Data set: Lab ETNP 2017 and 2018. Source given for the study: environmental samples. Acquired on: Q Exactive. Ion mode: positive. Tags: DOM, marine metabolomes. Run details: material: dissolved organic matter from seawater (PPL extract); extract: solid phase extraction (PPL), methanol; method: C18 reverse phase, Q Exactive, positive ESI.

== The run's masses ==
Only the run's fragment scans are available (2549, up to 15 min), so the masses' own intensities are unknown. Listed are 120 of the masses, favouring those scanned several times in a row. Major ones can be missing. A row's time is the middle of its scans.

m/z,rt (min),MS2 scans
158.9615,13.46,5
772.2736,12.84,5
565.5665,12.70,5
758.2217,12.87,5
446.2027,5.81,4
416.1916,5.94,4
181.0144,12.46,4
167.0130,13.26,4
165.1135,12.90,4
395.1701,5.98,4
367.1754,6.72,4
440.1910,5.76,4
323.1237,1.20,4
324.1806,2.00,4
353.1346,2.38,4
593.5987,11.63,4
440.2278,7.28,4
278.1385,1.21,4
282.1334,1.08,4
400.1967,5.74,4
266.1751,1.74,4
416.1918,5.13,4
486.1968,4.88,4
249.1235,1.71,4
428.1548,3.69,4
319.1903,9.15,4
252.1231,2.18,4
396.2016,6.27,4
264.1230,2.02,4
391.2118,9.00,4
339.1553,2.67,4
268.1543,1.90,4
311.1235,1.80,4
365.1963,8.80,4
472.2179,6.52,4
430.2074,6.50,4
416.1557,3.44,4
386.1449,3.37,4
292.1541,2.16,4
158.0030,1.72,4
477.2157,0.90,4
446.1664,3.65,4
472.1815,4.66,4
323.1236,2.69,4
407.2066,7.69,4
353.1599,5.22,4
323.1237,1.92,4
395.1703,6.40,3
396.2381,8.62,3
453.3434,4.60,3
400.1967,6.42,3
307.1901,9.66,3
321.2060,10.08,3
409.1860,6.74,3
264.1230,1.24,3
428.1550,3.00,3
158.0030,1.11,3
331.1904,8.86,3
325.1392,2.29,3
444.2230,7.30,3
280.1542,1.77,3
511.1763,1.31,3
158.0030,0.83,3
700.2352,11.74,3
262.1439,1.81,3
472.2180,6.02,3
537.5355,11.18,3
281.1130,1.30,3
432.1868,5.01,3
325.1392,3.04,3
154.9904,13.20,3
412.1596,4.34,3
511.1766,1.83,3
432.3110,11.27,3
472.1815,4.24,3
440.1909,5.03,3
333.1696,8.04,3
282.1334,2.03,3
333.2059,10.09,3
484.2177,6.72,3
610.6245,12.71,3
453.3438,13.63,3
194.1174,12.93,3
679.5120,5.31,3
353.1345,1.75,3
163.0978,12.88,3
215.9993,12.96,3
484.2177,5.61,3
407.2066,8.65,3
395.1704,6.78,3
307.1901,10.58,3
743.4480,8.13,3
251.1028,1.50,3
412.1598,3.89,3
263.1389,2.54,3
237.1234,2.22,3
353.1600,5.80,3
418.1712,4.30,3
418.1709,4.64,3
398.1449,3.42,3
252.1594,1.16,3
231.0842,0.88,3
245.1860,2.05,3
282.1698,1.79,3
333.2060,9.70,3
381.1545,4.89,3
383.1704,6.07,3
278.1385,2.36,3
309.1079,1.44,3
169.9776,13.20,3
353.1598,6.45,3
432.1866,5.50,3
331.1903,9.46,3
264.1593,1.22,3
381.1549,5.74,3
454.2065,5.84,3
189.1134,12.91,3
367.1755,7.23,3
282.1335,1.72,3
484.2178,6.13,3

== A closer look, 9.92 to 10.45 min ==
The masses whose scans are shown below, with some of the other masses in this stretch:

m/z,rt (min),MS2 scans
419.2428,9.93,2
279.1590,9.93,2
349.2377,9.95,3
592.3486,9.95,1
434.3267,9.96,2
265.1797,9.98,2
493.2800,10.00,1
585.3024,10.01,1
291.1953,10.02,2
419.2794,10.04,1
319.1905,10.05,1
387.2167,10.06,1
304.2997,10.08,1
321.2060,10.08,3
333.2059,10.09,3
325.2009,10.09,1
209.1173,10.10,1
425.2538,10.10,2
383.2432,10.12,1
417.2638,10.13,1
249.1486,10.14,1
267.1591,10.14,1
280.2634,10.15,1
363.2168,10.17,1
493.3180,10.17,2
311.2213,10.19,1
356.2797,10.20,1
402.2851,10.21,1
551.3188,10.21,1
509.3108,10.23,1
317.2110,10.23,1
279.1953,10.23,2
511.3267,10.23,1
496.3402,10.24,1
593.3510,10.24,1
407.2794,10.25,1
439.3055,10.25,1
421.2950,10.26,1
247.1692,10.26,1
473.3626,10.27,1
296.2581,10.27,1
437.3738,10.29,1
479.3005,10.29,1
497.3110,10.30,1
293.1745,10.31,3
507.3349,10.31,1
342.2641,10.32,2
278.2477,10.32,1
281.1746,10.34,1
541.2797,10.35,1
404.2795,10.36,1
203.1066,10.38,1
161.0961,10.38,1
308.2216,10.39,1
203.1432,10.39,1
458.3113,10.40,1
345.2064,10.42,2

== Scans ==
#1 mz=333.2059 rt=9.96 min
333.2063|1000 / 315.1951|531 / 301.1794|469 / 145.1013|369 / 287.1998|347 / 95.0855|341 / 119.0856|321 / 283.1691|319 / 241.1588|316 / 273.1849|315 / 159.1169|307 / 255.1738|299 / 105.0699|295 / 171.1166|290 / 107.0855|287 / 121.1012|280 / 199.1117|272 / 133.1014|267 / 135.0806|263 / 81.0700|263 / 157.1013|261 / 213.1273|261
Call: The ion is C20H29O4+. Confidence 1.00.

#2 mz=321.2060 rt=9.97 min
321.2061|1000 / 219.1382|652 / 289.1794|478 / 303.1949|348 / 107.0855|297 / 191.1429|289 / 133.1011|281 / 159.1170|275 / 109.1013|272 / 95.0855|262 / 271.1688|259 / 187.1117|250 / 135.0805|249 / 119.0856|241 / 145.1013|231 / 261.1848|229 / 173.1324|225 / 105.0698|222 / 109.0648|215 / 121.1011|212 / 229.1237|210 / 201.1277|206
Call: Assigned product ions: 303.1949 C19H27O3+, 289.1794 C18H25O3+, 219.1382 C14H19O2+, 107.0855 C8H11+. The ion is C19H29O4+. Confidence 1.00.

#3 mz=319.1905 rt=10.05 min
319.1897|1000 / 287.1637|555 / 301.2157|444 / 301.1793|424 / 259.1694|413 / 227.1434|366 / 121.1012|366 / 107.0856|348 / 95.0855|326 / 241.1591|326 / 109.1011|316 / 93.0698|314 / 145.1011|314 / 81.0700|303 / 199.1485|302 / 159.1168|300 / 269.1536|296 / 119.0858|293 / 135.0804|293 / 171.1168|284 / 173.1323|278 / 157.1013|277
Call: Fragments: 301.1793 C19H25O3+, 287.1637 C18H23O3+. The ion is C19H27O4+. Confidence 1.00.

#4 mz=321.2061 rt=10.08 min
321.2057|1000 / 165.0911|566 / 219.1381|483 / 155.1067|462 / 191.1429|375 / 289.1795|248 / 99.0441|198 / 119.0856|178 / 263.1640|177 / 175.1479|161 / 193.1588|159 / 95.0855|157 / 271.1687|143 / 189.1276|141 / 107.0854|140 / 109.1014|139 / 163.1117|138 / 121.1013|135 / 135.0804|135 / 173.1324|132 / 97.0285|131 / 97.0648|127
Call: Peaks explained: 219.1381 C14H19O2+, 191.1429 C13H19O+, 165.0911 C10H13O2+, 155.1067 C9H15O2+. Ion C19H29O4+, likely [M+H]+ of C19H28O4; structure open. Confidence 0.85.

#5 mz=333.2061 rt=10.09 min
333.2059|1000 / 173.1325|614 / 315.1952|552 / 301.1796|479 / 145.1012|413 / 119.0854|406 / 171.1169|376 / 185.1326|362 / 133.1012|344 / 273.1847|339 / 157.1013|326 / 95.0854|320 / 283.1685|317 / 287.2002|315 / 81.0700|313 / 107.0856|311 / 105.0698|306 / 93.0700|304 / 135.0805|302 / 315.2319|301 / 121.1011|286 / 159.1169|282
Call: Assigned product ions: 315.1952 C20H27O3+, 301.1796 C19H25O3+, 173.1325 C13H17+. The ion is C20H29O4+. Confidence 1.00.

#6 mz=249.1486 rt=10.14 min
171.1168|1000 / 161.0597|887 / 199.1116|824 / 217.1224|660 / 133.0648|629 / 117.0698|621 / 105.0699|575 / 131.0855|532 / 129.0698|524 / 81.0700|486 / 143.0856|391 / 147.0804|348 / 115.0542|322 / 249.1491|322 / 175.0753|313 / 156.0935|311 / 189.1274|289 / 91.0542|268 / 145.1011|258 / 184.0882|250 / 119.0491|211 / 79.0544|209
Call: Assigned ions: 171.1168 C13H15+, 161.0597 C10H9O2+. The ion is C15H21O3+. Confidence 1.00.

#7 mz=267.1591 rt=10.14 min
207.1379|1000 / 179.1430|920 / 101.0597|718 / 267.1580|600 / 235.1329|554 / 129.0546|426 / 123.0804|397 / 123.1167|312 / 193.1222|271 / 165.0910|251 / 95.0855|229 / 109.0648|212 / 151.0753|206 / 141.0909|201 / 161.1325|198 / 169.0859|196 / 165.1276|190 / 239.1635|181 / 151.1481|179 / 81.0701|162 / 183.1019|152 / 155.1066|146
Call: Assigned product ions: 207.1379 C13H19O2+, 179.1430 C12H19O+. The ion is C15H23O4+. Confidence 0.98.

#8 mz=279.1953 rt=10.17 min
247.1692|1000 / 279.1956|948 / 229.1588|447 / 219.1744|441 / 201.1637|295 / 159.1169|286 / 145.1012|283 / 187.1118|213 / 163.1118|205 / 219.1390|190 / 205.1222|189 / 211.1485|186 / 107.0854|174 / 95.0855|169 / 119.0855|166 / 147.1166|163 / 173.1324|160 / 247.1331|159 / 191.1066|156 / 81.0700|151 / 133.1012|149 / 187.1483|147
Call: Fragment formulas: 247.1692 C16H23O2+, 229.1588 C16H21O+, 219.1744 C15H23O+, 201.1637 C15H21+. The ion is C17H27O3+. Confidence 1.00.

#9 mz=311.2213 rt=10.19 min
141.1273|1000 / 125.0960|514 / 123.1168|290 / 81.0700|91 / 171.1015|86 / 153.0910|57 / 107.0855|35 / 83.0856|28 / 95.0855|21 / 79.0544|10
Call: Peaks explained: 141.1273 C9H17O+, 125.0960 C8H13O+. Best ion formula, uncertain: C18H31O4+. Confidence 0.78.

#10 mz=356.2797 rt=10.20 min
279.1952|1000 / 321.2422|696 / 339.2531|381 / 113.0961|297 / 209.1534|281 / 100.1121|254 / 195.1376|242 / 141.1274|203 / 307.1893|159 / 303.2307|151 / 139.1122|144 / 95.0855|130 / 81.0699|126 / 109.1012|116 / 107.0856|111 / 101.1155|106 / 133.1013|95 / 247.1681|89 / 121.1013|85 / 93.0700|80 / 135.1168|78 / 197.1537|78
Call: Assigned product ions: 339.2531 C20H35O4+, 321.2422 C20H33O3+, 279.1952 C17H27O3+, 113.0961 C7H13O+. The ion is C20H38NO4+. Confidence 1.00.

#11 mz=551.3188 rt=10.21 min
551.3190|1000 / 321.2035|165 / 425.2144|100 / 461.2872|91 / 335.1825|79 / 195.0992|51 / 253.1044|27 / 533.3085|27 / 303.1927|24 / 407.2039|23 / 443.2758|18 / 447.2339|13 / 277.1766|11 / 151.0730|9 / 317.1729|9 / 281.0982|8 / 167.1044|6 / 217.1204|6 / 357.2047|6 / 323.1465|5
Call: Assigned product ions: 461.2872 C25H42NaO6+, 425.2144 C20H34NaO8+, 335.1825 C17H28NaO5+, 321.2035 C17H30NaO4+. Ion C28H48NaO9+, likely [M+Na]+ of C28H48O9; structure open. Confidence 0.99.

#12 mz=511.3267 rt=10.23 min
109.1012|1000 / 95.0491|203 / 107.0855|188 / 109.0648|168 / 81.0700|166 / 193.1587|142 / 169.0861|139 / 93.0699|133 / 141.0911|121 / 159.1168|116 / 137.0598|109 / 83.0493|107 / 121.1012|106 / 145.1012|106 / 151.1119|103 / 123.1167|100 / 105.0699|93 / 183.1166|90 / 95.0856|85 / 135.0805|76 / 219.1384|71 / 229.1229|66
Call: Fragments: 193.1587 C13H21O+, 109.1012 C8H13+, 109.0648 C7H9O+, 107.0855 C8H11+, 95.0491 C6H7O+, 81.0700 C6H9+. Ion C28H47O8+, likely [M+H]+ of C28H46O8; structure open. Confidence 0.93.

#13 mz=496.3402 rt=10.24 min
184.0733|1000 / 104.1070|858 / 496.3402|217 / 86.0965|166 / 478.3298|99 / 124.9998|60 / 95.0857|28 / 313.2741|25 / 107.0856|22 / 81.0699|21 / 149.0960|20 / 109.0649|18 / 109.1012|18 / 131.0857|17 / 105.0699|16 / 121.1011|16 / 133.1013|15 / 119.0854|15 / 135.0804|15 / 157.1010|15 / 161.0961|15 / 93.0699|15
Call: Assigned product ions: 184.0733 C5H15NO4P+, 104.1070 C5H14NO+. Lipid: LPC 16:0 (C24H50NO7P, [M+H]+).

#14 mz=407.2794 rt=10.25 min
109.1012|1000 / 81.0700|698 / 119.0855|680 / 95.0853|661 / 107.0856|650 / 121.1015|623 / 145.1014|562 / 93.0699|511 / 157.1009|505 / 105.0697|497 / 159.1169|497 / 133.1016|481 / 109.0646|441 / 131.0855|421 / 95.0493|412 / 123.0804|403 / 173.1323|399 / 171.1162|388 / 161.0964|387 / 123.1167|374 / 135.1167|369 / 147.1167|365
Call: Assigned product ions: 119.0855 C9H11+, 109.1012 C8H13+, 81.0700 C6H9+. Ion C24H39O5+, likely [M+H]+ of C24H38O5; structure open. Confidence 0.84.

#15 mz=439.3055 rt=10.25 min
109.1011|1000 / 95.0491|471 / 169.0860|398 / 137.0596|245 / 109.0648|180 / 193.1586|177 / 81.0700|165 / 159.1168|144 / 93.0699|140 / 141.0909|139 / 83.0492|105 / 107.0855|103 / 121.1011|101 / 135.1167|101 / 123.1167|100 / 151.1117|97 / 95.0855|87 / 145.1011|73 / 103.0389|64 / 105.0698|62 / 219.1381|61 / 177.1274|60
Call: Assigned product ions: 109.1011 C8H13+, 95.0491 C6H7O+. The ion is C25H43O6+. Confidence 0.99.

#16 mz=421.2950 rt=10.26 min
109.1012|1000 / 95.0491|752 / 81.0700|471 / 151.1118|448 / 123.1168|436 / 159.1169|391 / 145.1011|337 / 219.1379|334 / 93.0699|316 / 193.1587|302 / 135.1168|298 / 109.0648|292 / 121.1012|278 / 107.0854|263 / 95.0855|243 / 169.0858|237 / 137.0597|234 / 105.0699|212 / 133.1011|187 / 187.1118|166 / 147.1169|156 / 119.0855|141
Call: Fragments: 159.1169 C12H15+, 151.1118 C10H15O+, 123.1168 C9H15+, 109.1012 C8H13+, 95.0491 C6H7O+, 81.0700 C6H9+. The ion is C25H41O5+. Confidence 1.00. Class: Prenol lipids.

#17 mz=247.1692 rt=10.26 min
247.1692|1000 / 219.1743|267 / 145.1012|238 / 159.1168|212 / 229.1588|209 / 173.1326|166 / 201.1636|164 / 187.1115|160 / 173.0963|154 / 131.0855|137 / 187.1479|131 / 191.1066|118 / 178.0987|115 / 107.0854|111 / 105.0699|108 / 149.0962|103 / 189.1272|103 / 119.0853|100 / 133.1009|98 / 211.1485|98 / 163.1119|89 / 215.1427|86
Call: Assigned product ions: 229.1588 C16H21O+, 219.1743 C15H23O+, 159.1168 C12H15+, 145.1012 C11H13+. The ion is C16H23O2+. Confidence 1.00.

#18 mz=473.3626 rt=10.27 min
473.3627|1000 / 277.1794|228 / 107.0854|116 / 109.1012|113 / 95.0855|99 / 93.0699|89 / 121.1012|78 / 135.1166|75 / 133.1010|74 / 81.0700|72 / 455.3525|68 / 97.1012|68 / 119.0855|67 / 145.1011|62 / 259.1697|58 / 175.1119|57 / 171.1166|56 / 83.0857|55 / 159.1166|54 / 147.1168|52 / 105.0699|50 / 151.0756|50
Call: Fragment formulas: 277.1794 C17H25O3+, 109.1012 C8H13+, 107.0854 C8H11+. The ion is C30H49O4+. Confidence 1.00.

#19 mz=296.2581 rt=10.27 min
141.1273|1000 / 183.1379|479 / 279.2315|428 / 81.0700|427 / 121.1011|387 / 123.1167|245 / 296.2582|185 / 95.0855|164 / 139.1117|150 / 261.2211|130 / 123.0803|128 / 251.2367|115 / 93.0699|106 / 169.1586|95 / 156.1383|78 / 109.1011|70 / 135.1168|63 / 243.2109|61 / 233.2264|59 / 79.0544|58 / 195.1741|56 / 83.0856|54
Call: Assigned product ions: 279.2315 C18H31O2+, 183.1379 C11H19O2+, 141.1273 C9H17O+, 123.1167 C9H15+, 121.1011 C9H13+, 81.0700 C6H9+. The ion is C18H34NO2+. Confidence 1.00.

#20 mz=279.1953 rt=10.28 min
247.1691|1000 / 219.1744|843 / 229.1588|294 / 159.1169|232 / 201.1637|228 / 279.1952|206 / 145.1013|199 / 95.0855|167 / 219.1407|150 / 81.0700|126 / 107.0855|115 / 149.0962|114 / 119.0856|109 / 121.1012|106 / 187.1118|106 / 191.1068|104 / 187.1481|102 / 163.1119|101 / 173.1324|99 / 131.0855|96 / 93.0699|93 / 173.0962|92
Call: Fragment formulas: 247.1691 C16H23O2+, 229.1588 C16H21O+, 219.1744 C15H23O+. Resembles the [M+H]+ spectrum of Methyl jasmonate (CCC=CCC1C(=O)CCC1CC(=O)OC, m/z 225.1485); the precursor differs by +C4H6. So [M+H]+ of C17H26O3. Treat the relationship as a lead only.

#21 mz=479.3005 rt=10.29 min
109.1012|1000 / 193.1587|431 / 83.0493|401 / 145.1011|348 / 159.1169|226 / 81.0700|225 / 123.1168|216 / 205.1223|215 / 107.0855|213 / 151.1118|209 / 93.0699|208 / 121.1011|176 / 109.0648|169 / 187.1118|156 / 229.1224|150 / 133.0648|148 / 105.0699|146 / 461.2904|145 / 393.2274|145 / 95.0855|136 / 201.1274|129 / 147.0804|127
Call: Fragments: 193.1587 C13H21O+, 145.1011 C11H13+, 109.1012 C8H13+, 83.0493 C5H7O+. The ion is C27H43O7+. Confidence 1.00.

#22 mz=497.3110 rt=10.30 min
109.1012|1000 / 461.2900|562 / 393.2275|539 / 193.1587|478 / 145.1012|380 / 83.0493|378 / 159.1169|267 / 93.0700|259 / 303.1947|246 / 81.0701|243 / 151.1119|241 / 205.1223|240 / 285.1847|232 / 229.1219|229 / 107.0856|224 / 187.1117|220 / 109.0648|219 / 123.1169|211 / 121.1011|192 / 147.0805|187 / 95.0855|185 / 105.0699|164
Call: Assigned ions: 461.2900 C27H41O6+, 393.2275 C22H33O6+, 193.1587 C13H21O+, 109.1012 C8H13+. The ion is C27H45O8+. Confidence 0.98.

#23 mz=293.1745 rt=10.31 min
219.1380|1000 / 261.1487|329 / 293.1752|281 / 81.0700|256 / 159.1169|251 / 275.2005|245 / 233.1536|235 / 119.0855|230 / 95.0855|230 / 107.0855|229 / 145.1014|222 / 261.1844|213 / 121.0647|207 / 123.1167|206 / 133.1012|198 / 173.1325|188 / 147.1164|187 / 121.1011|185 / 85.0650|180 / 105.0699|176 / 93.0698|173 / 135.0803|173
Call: The ion is C17H25O4+. Confidence 1.00.

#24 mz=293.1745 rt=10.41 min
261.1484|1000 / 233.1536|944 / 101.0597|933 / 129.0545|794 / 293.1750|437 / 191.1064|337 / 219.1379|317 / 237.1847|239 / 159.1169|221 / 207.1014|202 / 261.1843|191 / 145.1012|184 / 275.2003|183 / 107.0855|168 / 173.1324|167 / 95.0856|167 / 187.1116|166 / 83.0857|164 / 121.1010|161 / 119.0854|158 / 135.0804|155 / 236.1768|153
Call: Ion C17H25O4+, likely [M+H]+ of C17H24O4; structure open. Confidence 0.90.
Structure candidates for C17H24O4 [M+H]+, most likely first:
COC(=O)CCCC(=O)c1cc(C(C)C)c(OC)cc1C 0.11
methyl 5-(4-ethoxy-2,3,6-trimethylphenyl)-5-oxopentanoate, CCOc1cc(C)c(C(=O)CCCC(=O)OC)c(C)c1C 0.06
something else 0.83

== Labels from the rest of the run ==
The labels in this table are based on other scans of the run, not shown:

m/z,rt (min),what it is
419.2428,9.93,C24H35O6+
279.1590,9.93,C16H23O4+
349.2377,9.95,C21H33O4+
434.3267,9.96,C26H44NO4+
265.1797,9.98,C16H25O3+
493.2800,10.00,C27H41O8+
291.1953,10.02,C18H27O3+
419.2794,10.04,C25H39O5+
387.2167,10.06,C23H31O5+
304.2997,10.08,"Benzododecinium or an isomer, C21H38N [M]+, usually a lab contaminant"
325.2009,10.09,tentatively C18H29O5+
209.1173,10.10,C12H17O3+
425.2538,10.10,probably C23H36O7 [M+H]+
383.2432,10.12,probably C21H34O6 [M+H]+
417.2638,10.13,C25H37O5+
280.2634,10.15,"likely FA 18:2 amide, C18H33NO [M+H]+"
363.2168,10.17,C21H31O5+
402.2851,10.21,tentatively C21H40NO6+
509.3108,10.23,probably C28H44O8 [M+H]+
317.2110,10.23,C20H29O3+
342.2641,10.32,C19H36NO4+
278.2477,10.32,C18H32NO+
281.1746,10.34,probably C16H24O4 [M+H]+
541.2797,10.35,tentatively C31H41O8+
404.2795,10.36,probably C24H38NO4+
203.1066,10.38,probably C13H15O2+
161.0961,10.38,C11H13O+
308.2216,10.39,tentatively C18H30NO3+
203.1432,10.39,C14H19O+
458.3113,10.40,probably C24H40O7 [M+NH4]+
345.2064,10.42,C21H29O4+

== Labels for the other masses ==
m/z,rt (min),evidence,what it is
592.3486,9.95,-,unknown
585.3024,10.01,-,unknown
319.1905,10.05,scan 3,C19H27O4+
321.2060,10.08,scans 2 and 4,probably C19H28O4 [M+H]+
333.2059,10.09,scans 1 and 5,C20H29O4+
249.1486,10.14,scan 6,C15H21O3+
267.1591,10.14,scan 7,C15H23O4+
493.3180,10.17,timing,probably [M+H-H2O]+ of the molecule that gives 511.3267 (C28H46O8)
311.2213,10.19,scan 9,tentatively C18H31O4+
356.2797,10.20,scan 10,C20H38NO4+
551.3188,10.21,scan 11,probably C28H48O9 [M+Na]+
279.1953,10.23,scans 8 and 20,probably C17H26O3 [M+H]+
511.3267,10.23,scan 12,probably C28H46O8 [M+H]+
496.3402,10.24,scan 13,"LPC 16:0, C24H50NO7P [M+H]+"
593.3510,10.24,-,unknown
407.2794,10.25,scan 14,probably C24H38O5 [M+H]+
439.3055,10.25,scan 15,C25H43O6+
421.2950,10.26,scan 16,C25H41O5+
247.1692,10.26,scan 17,C16H23O2+
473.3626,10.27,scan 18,C30H49O4+
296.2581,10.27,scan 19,C18H34NO2+
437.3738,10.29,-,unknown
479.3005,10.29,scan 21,C27H43O7+
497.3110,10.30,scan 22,C27H45O8+
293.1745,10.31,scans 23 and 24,probably C17H24O4 [M+H]+
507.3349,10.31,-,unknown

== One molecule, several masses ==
- At 10.23 min, 2 masses probably come from one molecule, C28H46O8: 511.3267 [M+H]+ and 493.3180 [M+H-H2O]+.